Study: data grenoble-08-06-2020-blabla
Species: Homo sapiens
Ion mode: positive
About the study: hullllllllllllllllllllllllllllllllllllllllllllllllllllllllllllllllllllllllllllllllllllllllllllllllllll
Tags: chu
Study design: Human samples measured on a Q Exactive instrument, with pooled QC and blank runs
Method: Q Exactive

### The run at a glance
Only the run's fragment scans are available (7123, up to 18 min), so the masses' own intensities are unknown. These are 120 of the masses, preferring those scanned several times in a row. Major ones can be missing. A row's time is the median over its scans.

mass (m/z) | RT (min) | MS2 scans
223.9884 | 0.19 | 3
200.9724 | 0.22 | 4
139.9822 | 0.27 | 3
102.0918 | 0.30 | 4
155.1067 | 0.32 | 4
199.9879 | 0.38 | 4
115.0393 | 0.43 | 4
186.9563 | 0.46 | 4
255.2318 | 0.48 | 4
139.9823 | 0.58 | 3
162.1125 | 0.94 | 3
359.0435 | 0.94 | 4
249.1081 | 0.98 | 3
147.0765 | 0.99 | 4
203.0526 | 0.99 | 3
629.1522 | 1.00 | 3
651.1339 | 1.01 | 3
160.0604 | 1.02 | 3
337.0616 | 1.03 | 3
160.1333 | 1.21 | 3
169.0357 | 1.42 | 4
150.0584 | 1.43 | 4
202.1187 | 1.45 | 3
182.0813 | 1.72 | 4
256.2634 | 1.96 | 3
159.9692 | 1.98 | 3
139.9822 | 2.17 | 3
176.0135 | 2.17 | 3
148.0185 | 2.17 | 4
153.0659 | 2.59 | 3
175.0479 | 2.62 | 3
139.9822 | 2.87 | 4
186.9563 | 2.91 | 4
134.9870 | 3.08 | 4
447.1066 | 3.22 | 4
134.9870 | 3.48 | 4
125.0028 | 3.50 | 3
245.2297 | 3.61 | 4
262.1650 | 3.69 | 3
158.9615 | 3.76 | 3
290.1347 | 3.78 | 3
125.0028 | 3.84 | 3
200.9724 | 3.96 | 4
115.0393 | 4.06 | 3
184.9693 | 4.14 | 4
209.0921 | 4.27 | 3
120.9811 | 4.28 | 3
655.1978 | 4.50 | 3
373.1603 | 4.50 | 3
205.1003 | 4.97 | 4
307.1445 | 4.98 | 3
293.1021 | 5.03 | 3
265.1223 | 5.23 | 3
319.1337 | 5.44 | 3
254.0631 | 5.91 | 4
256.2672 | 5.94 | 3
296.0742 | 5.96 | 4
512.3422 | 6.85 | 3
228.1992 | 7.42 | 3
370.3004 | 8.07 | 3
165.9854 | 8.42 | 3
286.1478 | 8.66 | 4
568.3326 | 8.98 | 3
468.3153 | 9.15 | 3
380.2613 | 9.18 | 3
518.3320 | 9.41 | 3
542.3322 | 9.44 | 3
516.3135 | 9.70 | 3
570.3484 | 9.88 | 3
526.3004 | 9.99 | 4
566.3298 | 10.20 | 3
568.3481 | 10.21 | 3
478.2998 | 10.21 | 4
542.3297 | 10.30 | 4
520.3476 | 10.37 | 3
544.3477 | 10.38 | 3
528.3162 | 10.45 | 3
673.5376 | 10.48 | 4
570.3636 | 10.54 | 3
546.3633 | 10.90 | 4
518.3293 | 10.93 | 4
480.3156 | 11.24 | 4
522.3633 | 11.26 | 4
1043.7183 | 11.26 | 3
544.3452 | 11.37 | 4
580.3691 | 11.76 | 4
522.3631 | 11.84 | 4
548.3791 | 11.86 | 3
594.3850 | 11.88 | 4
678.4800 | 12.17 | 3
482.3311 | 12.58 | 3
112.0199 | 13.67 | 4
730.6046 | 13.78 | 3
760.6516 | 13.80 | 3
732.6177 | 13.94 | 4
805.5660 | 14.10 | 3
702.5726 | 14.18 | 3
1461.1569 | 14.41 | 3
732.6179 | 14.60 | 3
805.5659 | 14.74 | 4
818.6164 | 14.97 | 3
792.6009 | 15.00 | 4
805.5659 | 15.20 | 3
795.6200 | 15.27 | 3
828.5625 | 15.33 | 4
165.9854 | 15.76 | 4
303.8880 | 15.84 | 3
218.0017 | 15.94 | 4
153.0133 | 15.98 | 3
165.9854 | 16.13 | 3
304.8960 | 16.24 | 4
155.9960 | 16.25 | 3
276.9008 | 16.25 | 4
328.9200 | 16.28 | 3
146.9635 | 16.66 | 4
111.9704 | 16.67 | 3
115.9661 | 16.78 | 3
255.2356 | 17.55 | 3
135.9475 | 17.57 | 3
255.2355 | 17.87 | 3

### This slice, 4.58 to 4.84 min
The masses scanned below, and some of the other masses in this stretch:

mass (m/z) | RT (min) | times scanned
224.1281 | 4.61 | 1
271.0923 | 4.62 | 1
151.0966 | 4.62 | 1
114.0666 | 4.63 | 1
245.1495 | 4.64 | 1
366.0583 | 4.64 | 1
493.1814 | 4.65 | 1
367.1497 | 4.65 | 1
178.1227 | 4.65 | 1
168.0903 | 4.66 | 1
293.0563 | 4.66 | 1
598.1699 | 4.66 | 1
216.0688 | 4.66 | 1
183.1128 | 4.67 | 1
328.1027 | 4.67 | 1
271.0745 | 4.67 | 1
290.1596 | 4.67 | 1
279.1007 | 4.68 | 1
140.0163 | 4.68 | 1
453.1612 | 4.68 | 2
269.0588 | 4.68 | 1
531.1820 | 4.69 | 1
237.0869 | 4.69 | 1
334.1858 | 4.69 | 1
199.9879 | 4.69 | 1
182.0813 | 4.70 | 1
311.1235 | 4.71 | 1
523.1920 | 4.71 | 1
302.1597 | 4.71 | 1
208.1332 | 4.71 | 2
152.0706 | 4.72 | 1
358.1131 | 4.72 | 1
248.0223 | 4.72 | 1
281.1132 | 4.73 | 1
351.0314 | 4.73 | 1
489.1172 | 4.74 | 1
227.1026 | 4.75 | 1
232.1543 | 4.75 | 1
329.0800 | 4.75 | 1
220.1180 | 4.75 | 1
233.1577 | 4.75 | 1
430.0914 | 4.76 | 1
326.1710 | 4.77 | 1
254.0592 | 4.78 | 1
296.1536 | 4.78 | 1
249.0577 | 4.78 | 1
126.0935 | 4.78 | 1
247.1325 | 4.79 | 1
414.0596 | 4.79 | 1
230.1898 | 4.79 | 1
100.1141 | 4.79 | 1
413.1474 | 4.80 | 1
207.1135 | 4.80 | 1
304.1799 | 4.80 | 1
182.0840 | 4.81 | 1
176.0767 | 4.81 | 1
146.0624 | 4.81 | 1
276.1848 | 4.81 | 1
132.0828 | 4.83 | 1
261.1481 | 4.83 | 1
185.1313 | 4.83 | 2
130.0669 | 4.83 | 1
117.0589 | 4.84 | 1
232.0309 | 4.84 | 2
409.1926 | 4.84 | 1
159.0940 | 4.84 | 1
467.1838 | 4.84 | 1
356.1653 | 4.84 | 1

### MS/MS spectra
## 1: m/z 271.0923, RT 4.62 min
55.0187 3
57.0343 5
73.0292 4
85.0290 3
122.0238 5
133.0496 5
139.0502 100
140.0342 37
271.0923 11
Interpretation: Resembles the [M+H]+ spectrum of 5-Methyluridine (Cc1cn(C2OC(CO)C(O)C2O)c(=O)[nH]c1=O, m/z 259.0925); the precursor differs by +C. Ion C11H15N2O6+, neutral C11H14N2O6. The formula is firmer than the structure.
Peaks: 271.0923 = C11H15N2O6+ precursor; 139.0502 = C6H7N2O2+ (C5H8O4 lost); 133.0496 = C5H9O4+ (C6H6N2O2 lost); 122.0238 = C6H4NO2+ (C5H11NO4 lost); 85.0290 = C4H5O2+ (C7H10N2O4 lost); 73.0292 = C3H5O2+ (C8H10N2O4 lost); 57.0343 = C3H5O+; 55.0187 = C3H3O+

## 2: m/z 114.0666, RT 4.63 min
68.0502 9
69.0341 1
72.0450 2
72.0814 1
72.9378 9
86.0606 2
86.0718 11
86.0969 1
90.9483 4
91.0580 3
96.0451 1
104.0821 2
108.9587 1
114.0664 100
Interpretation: Ion formula probably C4H8N3O+.

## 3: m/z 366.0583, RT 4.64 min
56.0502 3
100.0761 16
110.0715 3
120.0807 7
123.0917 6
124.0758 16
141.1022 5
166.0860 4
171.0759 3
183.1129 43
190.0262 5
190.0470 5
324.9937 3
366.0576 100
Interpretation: Losses from the precursor: C6H8O6 to 190.0262. Fragments with one fitting formula: 141.1022 C7H13N2O+, 124.0758 C7H10NO+, 123.0917 C7H11N2+, 120.0807 C8H10N+, 110.0715 C5H8N3+, 100.0761 C5H10NO+. Possible markers: 120.0807 (phenylalanine immonium). No formula scored well. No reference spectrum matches.

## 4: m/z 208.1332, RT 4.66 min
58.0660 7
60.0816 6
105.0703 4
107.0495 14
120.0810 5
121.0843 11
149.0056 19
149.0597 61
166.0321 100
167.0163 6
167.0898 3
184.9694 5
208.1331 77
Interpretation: Composition C12H18NO2+; not identified further.

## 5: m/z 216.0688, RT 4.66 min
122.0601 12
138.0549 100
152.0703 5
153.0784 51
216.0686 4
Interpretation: [M+H]+ of C9H13NO3S; best candidate, uncertain: 3,4-dimethoxy-2-(methylsulfinylmethyl)pyridine, COc1ccnc(CS(C)=O)c1OC. (p = 0.60). Likely class: Pyridines and derivatives.
Peaks: 216.0686 = C9H14NO3S+ precursor; 153.0784 = C8H11NO2+•; 152.0703 = C8H10NO2+ (CH4OS lost); 138.0549 = C7H8NO2+ (C2H6OS lost); 122.0601 = C7H8NO+ (C2H6O2S lost)
Chance of each structure for C9H13NO3S [M+H]+: 3,4-dimethoxy-2-(methylsulfinylmethyl)pyridine, COc1ccnc(CS(C)=O)c1OC (0.60); other (0.40)

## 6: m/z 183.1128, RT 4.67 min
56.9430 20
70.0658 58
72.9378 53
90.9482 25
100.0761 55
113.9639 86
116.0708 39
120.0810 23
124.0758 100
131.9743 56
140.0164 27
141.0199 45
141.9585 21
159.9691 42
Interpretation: Ion formula probably C9H15N2O2+. Some main peaks are unassigned, so the spectrum may be mixed.

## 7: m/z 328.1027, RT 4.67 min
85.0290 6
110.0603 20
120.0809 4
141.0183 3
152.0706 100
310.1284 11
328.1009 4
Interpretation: Neutral formula C14H17NO8 ([M+H]+); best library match Acetaminophen glucuronide, SMILES CC(O)=Nc1ccc(OC2OC(C(=O)O)C(O)C(O)C2O)cc1. No standard was run, so an isomer is possible.
Peaks: 328.1009 = C14H18NO8+ precursor; 152.0706 = C8H10NO2+ (C6H8O6 lost); 141.0183 = C6H5O4+ (C8H13NO4 lost); 110.0603 = C6H8NO+; 85.0290 = C4H5O2+

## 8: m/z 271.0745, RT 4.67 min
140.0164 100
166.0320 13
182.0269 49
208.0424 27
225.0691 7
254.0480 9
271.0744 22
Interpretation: Likely 3-(Cystein-S-yl)paracetamol, CC(=O)Nc1ccc(O)c(SCC(N)C(=O)O)c1 (C11H14N2O4S, [M+H]+). (p = 0.75).
Peaks: 271.0744 = C11H15N2O4S+ precursor; 254.0480 = C11H12NO4S+ (NH3 lost); 225.0691 = C10H13N2O2S+ (CH2O2 lost); 208.0424 = C10H10NO2S+ (CH5NO2 lost); 182.0269 = C8H8NO2S+ (*Sc1cc(NC(C)=O)ccc1O); 166.0320 = C8H8NOS+ (C3H7NO3 lost); 140.0164 = C6H6NOS+ (C5H9NO3 lost)
Chance of each structure for C11H14N2O4S [M+H]+: 3-(Cystein-S-yl)paracetamol, CC(=O)Nc1ccc(O)c(SCC(N)C(=O)O)c1 (0.75); CC(=O)Nc1ccc(O)cc1SCC(N)C(=O)O (0.04); other (0.21)

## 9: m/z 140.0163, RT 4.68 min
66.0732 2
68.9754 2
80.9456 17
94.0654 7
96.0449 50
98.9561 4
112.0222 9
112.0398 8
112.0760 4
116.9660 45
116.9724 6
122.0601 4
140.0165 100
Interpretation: Ion formula probably C6H6NOS+. This spectrum alone may not be enough to confirm it.

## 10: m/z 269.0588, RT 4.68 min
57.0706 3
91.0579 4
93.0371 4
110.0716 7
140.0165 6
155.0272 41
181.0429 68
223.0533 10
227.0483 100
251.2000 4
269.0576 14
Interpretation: Likely formula C11H12N2O4S ([M+H]+, ion C11H13N2O4S+). (p = 0.93).
Peaks: 269.0576 = C11H13N2O4S+ precursor; 227.0483 = C9H11N2O3S+ (C2H2O lost); 223.0533 = C10H11N2O2S+ (CH2O2 lost); 181.0429 = C8H9N2OS+ (C3H4O3 lost); 155.0272 = C6H7N2OS+ (C5H6O3 lost); 140.0165 = C6H6NOS+ (C5H7NO3 lost)

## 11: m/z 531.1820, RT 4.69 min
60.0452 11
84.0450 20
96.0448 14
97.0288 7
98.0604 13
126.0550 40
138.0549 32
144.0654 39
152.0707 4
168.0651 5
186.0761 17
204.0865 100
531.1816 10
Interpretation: Composition C22H31N2O13+; not identified further. (p = 0.96). Likely class: Organooxygen compounds.
Peaks: 531.1816 = C22H31N2O13+ precursor; 204.0865 = C8H14NO5+; 186.0761 = C8H12NO4+; 168.0651 = C8H10NO3+; 144.0654 = C6H10NO3+; 138.0549 = C7H8NO2+; 126.0550 = C6H8NO2+; 98.0604 = C5H8NO+; 97.0288 = C5H5O2+; 96.0448 = C5H6NO+; 84.0450 = C4H6NO+; 60.0452 = C2H6NO+

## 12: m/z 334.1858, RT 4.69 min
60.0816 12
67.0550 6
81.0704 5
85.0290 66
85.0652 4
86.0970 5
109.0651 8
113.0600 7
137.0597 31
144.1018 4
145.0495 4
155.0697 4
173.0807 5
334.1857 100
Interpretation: Tentatively the lipid CAR 8:1;O3 (C15H27NO7, [M+H]+). (p = 0.65).
Peaks: 334.1857 = C15H28NO7+ precursor; 173.0807 = C8H13O4+ (C7H15NO3 lost); 145.0495 = C6H9O4+ (C9H19NO3 lost); 144.1018 = C7H14NO2+ (C8H14O5 lost); 137.0597 = C8H9O2+; 113.0600 = C6H9O2+; 109.0651 = C7H9O+; 86.0970 = C5H12N+; 85.0652 = C5H9O+; 85.0290 = C4H5O2+; 81.0704 = C6H9+; 67.0550 = C5H7+; 60.0816 = C3H10N+

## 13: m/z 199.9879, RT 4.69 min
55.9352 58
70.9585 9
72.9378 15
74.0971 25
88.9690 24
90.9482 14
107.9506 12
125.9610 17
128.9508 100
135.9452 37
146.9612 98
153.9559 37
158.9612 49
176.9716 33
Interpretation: Likely inorganic or metal-containing ion. (p = 0.80)

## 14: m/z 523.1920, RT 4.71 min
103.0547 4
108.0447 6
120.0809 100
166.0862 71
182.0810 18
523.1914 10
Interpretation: Fragments with one fitting formula: 120.0809 C8H10N+, 108.0447 C6H6NO+. Possible markers: 120.0809 (phenylalanine immonium). No formula scored well. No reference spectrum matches.

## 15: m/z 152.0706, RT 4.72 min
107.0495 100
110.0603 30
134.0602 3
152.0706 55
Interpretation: Composition C8H10NO2+; not identified further. Possibly formed in the source. (p = 1.00).
Peaks: 152.0706 = C8H10NO2+ precursor; 110.0603 = C6H8NO+ (C2H2O lost); 107.0495 = C7H7O+ (CH3NO lost)

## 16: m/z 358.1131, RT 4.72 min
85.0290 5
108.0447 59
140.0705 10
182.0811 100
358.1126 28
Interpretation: [M+H]+ of C15H19NO9; a weak lead is COc1cc(NC(C)=O)ccc1OC1OC(C(=O)O)C(O)C(O)C1O or something close to it. (p = 0.68). Likely class: Organooxygen compounds.
Peaks: 358.1126 = C15H20NO9+ precursor; 182.0811 = C9H12NO3+ (C6H8O6 lost); 140.0705 = C7H10NO2+; 108.0447 = C6H6NO+; 85.0290 = C4H5O2+

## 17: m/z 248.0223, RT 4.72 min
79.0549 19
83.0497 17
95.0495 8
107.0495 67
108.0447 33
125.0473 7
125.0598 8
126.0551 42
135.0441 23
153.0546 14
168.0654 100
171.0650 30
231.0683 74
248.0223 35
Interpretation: Likely formula C8H9NO6S ([M+H]+, ion C8H10NO6S+). (p = 0.99).
Peaks: 248.0223 = C8H10NO6S+ precursor; 168.0654 = C8H10NO3+ (SO3 lost); 153.0546 = C8H9O3+ (HNO3S lost); 135.0441 = C8H7O2+ (H3NO4S lost); 126.0551 = C6H8NO2+ (C2H2O4S lost); 125.0598 = C7H9O2+ (CHNO4S lost); 108.0447 = C6H6NO+ (C2H4O5S lost); 107.0495 = C7H7O+ (CH3NO5S lost); 95.0495 = C6H7O+ (C2H3NO5S lost); 83.0497 = C5H7O+ (C3H3NO5S lost); 79.0549 = C6H7+ (C2H3NO6S lost)
Chance of each structure for C8H9NO6S [M+H]+: (5-acetamido-2-hydroxyphenyl) hydrogen sulfate, CC(=O)Nc1ccc(O)c(OS(=O)(=O)O)c1 (0.27); CC(=O)Nc1ccc(OS(=O)(=O)O)c(O)c1 (in silico) (0.04); other (0.69)

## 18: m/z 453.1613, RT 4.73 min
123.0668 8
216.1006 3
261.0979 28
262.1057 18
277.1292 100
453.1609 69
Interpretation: Likely formula C19H24N4O9 ([M+H]+, ion C19H25N4O9+). (p = 0.90).
Peaks: 453.1609 = C19H25N4O9+ precursor; 277.1292 = C12H21O7+ (C7H4N4O2 lost); 261.0979 = C11H17O7+ (C8H8N4O2 lost); 123.0668 = C5H7N4+

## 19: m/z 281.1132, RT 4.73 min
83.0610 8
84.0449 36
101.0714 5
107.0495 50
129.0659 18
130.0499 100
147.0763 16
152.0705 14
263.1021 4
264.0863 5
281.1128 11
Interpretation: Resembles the [M+H]+ spectrum of a known compound (NC(=O)CCC(NC(=O)CCc1ccccc1)C(=O)O, m/z 279.1339); the precursor differs by +O -CH2. That gives C13H16N2O5 ([M+H]+).
Peaks: 281.1128 = C13H17N2O5+ precursor; 152.0705 = C8H10NO2+ (C5H7NO3 lost); 147.0763 = C5H11N2O3+ (C8H6O2 lost); 130.0499 = C5H8NO3+ (C8H9NO2 lost); 129.0659 = C5H9N2O2+ (C8H8O3 lost); 107.0495 = C7H7O+ (C6H10N2O4 lost); 101.0714 = C4H9N2O+ (C9H8O4 lost); 84.0449 = C4H6NO+ (C9H11NO4 lost); 83.0610 = C4H7N2+ (C9H10O5 lost)

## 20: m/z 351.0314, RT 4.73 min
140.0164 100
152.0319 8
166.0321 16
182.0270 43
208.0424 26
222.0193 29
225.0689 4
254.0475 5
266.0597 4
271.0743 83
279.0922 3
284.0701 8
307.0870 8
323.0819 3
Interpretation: Likely formula C11H14N2O7S2 ([M+H]+, ion C11H15N2O7S2+). (p = 0.96). Likely class: Carboxylic acids and derivatives.
Peaks: 225.0689 = C10H13N2O2S+ (CH2O5S lost); 208.0424 = C10H10NO2S+ (CH5NO5S lost); 182.0270 = C8H8NO2S+ (C3H7NO5S lost); 166.0321 = C8H8NOS+ (C3H7NO6S lost); 140.0164 = C6H6NOS+
Chance of each structure for C11H14N2O7S2 [M+H]+: CC(=O)Nc1ccc(OS(=O)(=O)O)c(SCC(N)C(=O)O)c1 (in silico) (0.20); other (0.80)

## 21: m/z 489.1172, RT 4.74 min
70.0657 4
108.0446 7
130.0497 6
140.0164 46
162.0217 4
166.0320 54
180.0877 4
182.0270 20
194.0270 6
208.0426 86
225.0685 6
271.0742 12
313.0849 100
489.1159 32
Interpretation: Likely formula C19H24N2O11S ([M+H]+, ion C19H25N2O11S+). (p = 0.98). Likely class: Carboxylic acids and derivatives.
Peaks: 489.1159 = C19H25N2O11S+ precursor; 208.0426 = C10H10NO2S+; 194.0270 = C9H8NO2S+; 182.0270 = C8H8NO2S+; 166.0320 = C8H8NOS+; 140.0164 = C6H6NOS+; 130.0497 = C5H8NO3+; 108.0446 = C6H6NO+
Chance of each structure for C19H24N2O11S [M+H]+: CC(=O)Nc1ccc(O)c(SCC(NC(C)=O)C(=O)OC2OC(C(=O)O)C(O)C(O)C2O)c1 (in silico) (0.14); CC(=O)Nc1ccc(OC2OC(C(=O)O)C(O)C(O)C2O)c(SCC(NC(C)=O)C(=O)O)c1 (in silico) (0.09); other (0.77)

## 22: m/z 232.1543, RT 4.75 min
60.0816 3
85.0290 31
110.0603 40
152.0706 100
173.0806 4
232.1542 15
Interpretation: Composition C11H22NO4+; not identified further. (p = 1.00). Likely class: Fatty Acyls.
Peaks: 232.1542 = C11H22NO4+ precursor; 173.0806 = C8H13O4+ (C3H9N lost); 152.0706 = C8H10NO2+; 110.0603 = C6H8NO+; 85.0290 = C4H5O2+ (C7H17NO2 lost)

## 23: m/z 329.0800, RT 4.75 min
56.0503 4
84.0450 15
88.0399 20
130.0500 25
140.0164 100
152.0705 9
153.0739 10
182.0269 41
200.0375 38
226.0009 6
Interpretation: Likely formula C13H16N2O6S ([M+H]+, ion C13H17N2O6S+). (p = 0.98). Likely class: Carboxylic acids and derivatives.
Peaks: 200.0375 = C8H10NO3S+ (C5H7NO3 lost); 182.0269 = C8H8NO2S+ (C5H9NO4 lost); 153.0739 = C9H13S+ (C4H4N2O6 lost); 152.0705 = C8H10NO2+ (C5H7NO4S lost); 140.0164 = C6H6NOS+ (C7H11NO5 lost); 130.0500 = C5H8NO3+ (C8H9NO3S lost); 88.0399 = C3H6NO2+; 84.0450 = C4H6NO+
Chance of each structure for C13H16N2O6S [M+H]+: CC(=O)Nc1ccc(O)c(S(=O)CC(NC(C)=O)C(=O)O)c1 (in silico) (0.14); other (0.86)

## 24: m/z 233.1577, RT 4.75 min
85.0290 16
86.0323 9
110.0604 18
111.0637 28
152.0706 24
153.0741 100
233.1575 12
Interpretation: Composition C11H22NO4+; not identified further. The selected precursor is its M+1 isotope peak.

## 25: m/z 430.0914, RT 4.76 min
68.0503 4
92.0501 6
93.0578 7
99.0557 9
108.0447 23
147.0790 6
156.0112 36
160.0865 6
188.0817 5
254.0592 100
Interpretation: Likely Cc1cc(N(C2OC(C(=O)O)C(O)C(O)C2O)S(=O)(=O)c2ccc(N)cc2)no1 (C16H19N3O9S, [M+H]+). (p = 0.72). Likely class: Organooxygen compounds.
Peaks: 254.0592 = C10H12N3O3S+ (*N(c1cc(C)on1)S(=O)(=O)c1ccc(N)cc1); 188.0817 = C10H10N3O+; 160.0865 = C9H10N3+; 156.0112 = C6H6NO2S+ (*S(=O)(=O)c1ccc(N)cc1); 108.0447 = C6H6NO+; 99.0557 = C4H7N2O+; 92.0501 = C6H6N+ (*c1ccc(N)cc1); 68.0503 = C4H6N+
Chance of each structure for C16H19N3O9S [M+H]+: Cc1cc(N(C2OC(C(=O)O)C(O)C(O)C2O)S(=O)(=O)c2ccc(N)cc2)no1 (0.72); Cc1cc(N(C(=O)C2OC(O)C(O)C(O)C2O)S(=O)(=O)c2ccc(N)cc2)no1 (0.04); other (0.24)

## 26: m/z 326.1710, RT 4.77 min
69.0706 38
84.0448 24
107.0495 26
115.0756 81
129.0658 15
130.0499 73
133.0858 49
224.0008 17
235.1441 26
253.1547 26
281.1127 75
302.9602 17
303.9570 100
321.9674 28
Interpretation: Ion formula probably C15H24N3O5+. A better scan would help confirm this. (p = 0.69).
Peaks: 253.1547 = C13H21N2O3+ (C2H3NO2 lost); 235.1441 = C13H19N2O2+ (C2H5NO3 lost); 133.0858 = C6H13O3+ (C9H11N3O2 lost); 130.0499 = C5H8NO3+ (C10H16N2O2 lost); 129.0658 = C5H9N2O2+ (C10H15NO3 lost); 115.0756 = C6H11O2+; 107.0495 = C7H7O+; 84.0448 = C4H6NO+; 69.0706 = C5H9+

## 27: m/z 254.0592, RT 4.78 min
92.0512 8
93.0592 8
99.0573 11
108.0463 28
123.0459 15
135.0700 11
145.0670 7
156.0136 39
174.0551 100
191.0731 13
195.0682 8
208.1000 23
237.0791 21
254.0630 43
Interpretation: Ion formula probably C10H12N3O3S+. This spectrum alone may not be enough to confirm it.

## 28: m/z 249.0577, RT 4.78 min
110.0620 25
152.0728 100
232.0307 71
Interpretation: Losses from the precursor: NH3 to 232.0307. Formula candidates: C8H14ClN4OS+ 0.14. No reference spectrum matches.

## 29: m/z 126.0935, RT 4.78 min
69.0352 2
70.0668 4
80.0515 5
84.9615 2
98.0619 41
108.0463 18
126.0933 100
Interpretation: Losses from the precursor: C2H4 to 98.0619, C2H6O to 80.0515. No formula scored well. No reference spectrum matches.

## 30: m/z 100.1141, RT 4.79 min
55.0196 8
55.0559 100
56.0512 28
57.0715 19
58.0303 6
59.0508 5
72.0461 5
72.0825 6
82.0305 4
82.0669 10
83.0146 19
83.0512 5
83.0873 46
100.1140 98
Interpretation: Losses from the precursor: NH3 to 83.0873, C2H7N to 55.0559. No formula scored well. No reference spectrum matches.

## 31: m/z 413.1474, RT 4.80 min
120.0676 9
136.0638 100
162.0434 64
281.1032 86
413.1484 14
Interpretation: Likely metal adduct ion. (p = 0.58)

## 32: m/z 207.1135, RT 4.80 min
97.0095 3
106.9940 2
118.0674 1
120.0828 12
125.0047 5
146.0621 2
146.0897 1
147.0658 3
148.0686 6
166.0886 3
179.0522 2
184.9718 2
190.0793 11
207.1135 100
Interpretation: No formula scored well. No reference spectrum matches.

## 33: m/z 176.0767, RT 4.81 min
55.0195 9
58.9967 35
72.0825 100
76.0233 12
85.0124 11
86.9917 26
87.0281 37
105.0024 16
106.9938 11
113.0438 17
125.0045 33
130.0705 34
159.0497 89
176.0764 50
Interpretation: Losses from the precursor: NH3 to 159.0497, CH2O2 to 130.0705. No formula scored well. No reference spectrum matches.

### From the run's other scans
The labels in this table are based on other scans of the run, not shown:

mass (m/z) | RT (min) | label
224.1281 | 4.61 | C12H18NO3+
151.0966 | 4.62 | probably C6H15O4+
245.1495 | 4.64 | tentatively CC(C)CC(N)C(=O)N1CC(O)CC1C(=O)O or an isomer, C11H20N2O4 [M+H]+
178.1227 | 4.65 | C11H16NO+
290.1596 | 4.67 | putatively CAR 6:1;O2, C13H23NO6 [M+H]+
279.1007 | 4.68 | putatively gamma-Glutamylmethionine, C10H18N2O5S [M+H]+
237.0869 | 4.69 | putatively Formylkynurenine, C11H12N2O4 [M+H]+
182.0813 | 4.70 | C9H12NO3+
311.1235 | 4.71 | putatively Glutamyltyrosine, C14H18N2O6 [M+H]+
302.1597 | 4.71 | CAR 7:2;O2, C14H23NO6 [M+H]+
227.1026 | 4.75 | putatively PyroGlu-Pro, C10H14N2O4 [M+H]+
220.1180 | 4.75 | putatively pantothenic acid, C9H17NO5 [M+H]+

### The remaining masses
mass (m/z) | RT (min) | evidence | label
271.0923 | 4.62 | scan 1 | probably C11H14N2O6 [M+H]+
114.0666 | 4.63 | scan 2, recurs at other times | tentatively C4H8N3O+ (perhaps background, or a peak's tail)
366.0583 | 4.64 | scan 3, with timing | probably [M+K]+ of the molecule that gives 328.1027 (putatively Acetaminophen glucuronide or an isomer)
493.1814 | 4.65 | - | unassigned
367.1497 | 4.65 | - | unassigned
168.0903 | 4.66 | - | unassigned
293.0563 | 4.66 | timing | probably [M+Na]+ of the molecule that gives 271.0745 (likely 3-(Cystein-S-yl)paracetamol)
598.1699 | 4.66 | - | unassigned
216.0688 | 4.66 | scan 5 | tentatively 3,4-dimethoxy-2-(methylsulfinylmethyl)pyridine, C9H13NO3S [M+H]+
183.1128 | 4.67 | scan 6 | tentatively C9H15N2O2+ (the spectrum may be mixed)
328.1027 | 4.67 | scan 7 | putatively Acetaminophen glucuronide or an isomer, C14H17NO8 [M+H]+
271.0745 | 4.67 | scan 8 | likely 3-(Cystein-S-yl)paracetamol, C11H14N2O4S [M+H]+
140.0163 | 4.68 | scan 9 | tentatively C6H6NOS+
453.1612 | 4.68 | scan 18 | probably C19H24N4O9 [M+H]+
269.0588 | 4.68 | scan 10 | probably C11H12N2O4S [M+H]+
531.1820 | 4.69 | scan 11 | C22H31N2O13+
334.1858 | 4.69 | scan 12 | tentatively CAR 8:1;O3, C15H27NO7 [M+H]+
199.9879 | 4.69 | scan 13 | probably an inorganic or metal-containing ion
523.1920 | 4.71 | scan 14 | unassigned
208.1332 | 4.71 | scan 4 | probably C12H18NO2+
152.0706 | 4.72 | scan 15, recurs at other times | C8H10NO2+ (perhaps background, or a peak's tail)
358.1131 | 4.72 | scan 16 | tentatively COc1cc(NC(C)=O)ccc1OC1OC(C(=O)O)C(O)C(O)C1O or an isomer, C15H19NO9 [M+H]+
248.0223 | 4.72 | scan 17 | probably C8H9NO6S [M+H]+
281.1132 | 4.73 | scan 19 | probably C13H16N2O5 [M+H]+
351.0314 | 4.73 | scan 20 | probably C11H14N2O7S2 [M+H]+
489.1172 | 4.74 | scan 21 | probably C19H24N2O11S [M+H]+
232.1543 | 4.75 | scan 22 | C11H22NO4+
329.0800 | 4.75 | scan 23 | probably C13H16N2O6S [M+H]+
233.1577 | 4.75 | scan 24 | perhaps an isotope peak of C11H22NO4+
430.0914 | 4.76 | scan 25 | likely Cc1cc(N(C2OC(C(=O)O)C(O)C(O)C2O)S(=O)(=O)c2ccc(N)cc2)no1, C16H19N3O9S [M+H]+
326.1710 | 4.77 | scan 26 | tentatively C15H24N3O5+
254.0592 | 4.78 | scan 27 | tentatively C10H12N3O3S+
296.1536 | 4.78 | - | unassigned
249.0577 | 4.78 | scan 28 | unassigned
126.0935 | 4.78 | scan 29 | unassigned
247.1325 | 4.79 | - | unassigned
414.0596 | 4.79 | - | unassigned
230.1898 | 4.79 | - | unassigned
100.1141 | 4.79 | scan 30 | unassigned
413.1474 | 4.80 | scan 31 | probably a metal adduct ion
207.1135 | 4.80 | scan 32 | unassigned
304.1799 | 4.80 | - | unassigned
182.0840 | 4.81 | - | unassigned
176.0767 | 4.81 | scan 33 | unassigned
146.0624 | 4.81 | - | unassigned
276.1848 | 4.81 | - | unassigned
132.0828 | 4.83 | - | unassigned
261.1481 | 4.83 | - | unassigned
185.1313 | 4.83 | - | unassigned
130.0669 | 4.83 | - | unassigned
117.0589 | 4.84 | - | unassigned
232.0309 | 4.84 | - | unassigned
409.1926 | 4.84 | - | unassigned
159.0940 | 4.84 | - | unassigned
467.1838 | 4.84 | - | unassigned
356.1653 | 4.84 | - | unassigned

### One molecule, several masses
- At 4.67 min, 2 masses probably come from one molecule, putatively Acetaminophen glucuronide or an isomer (C14H17NO8): 328.1027 [M+H]+ and 366.0583 [M+K]+.
- At 4.67 min, 2 masses probably come from one molecule, likely 3-(Cystein-S-yl)paracetamol (C11H14N2O4S): 271.0745 [M+H]+ and 293.0563 [M+Na]+.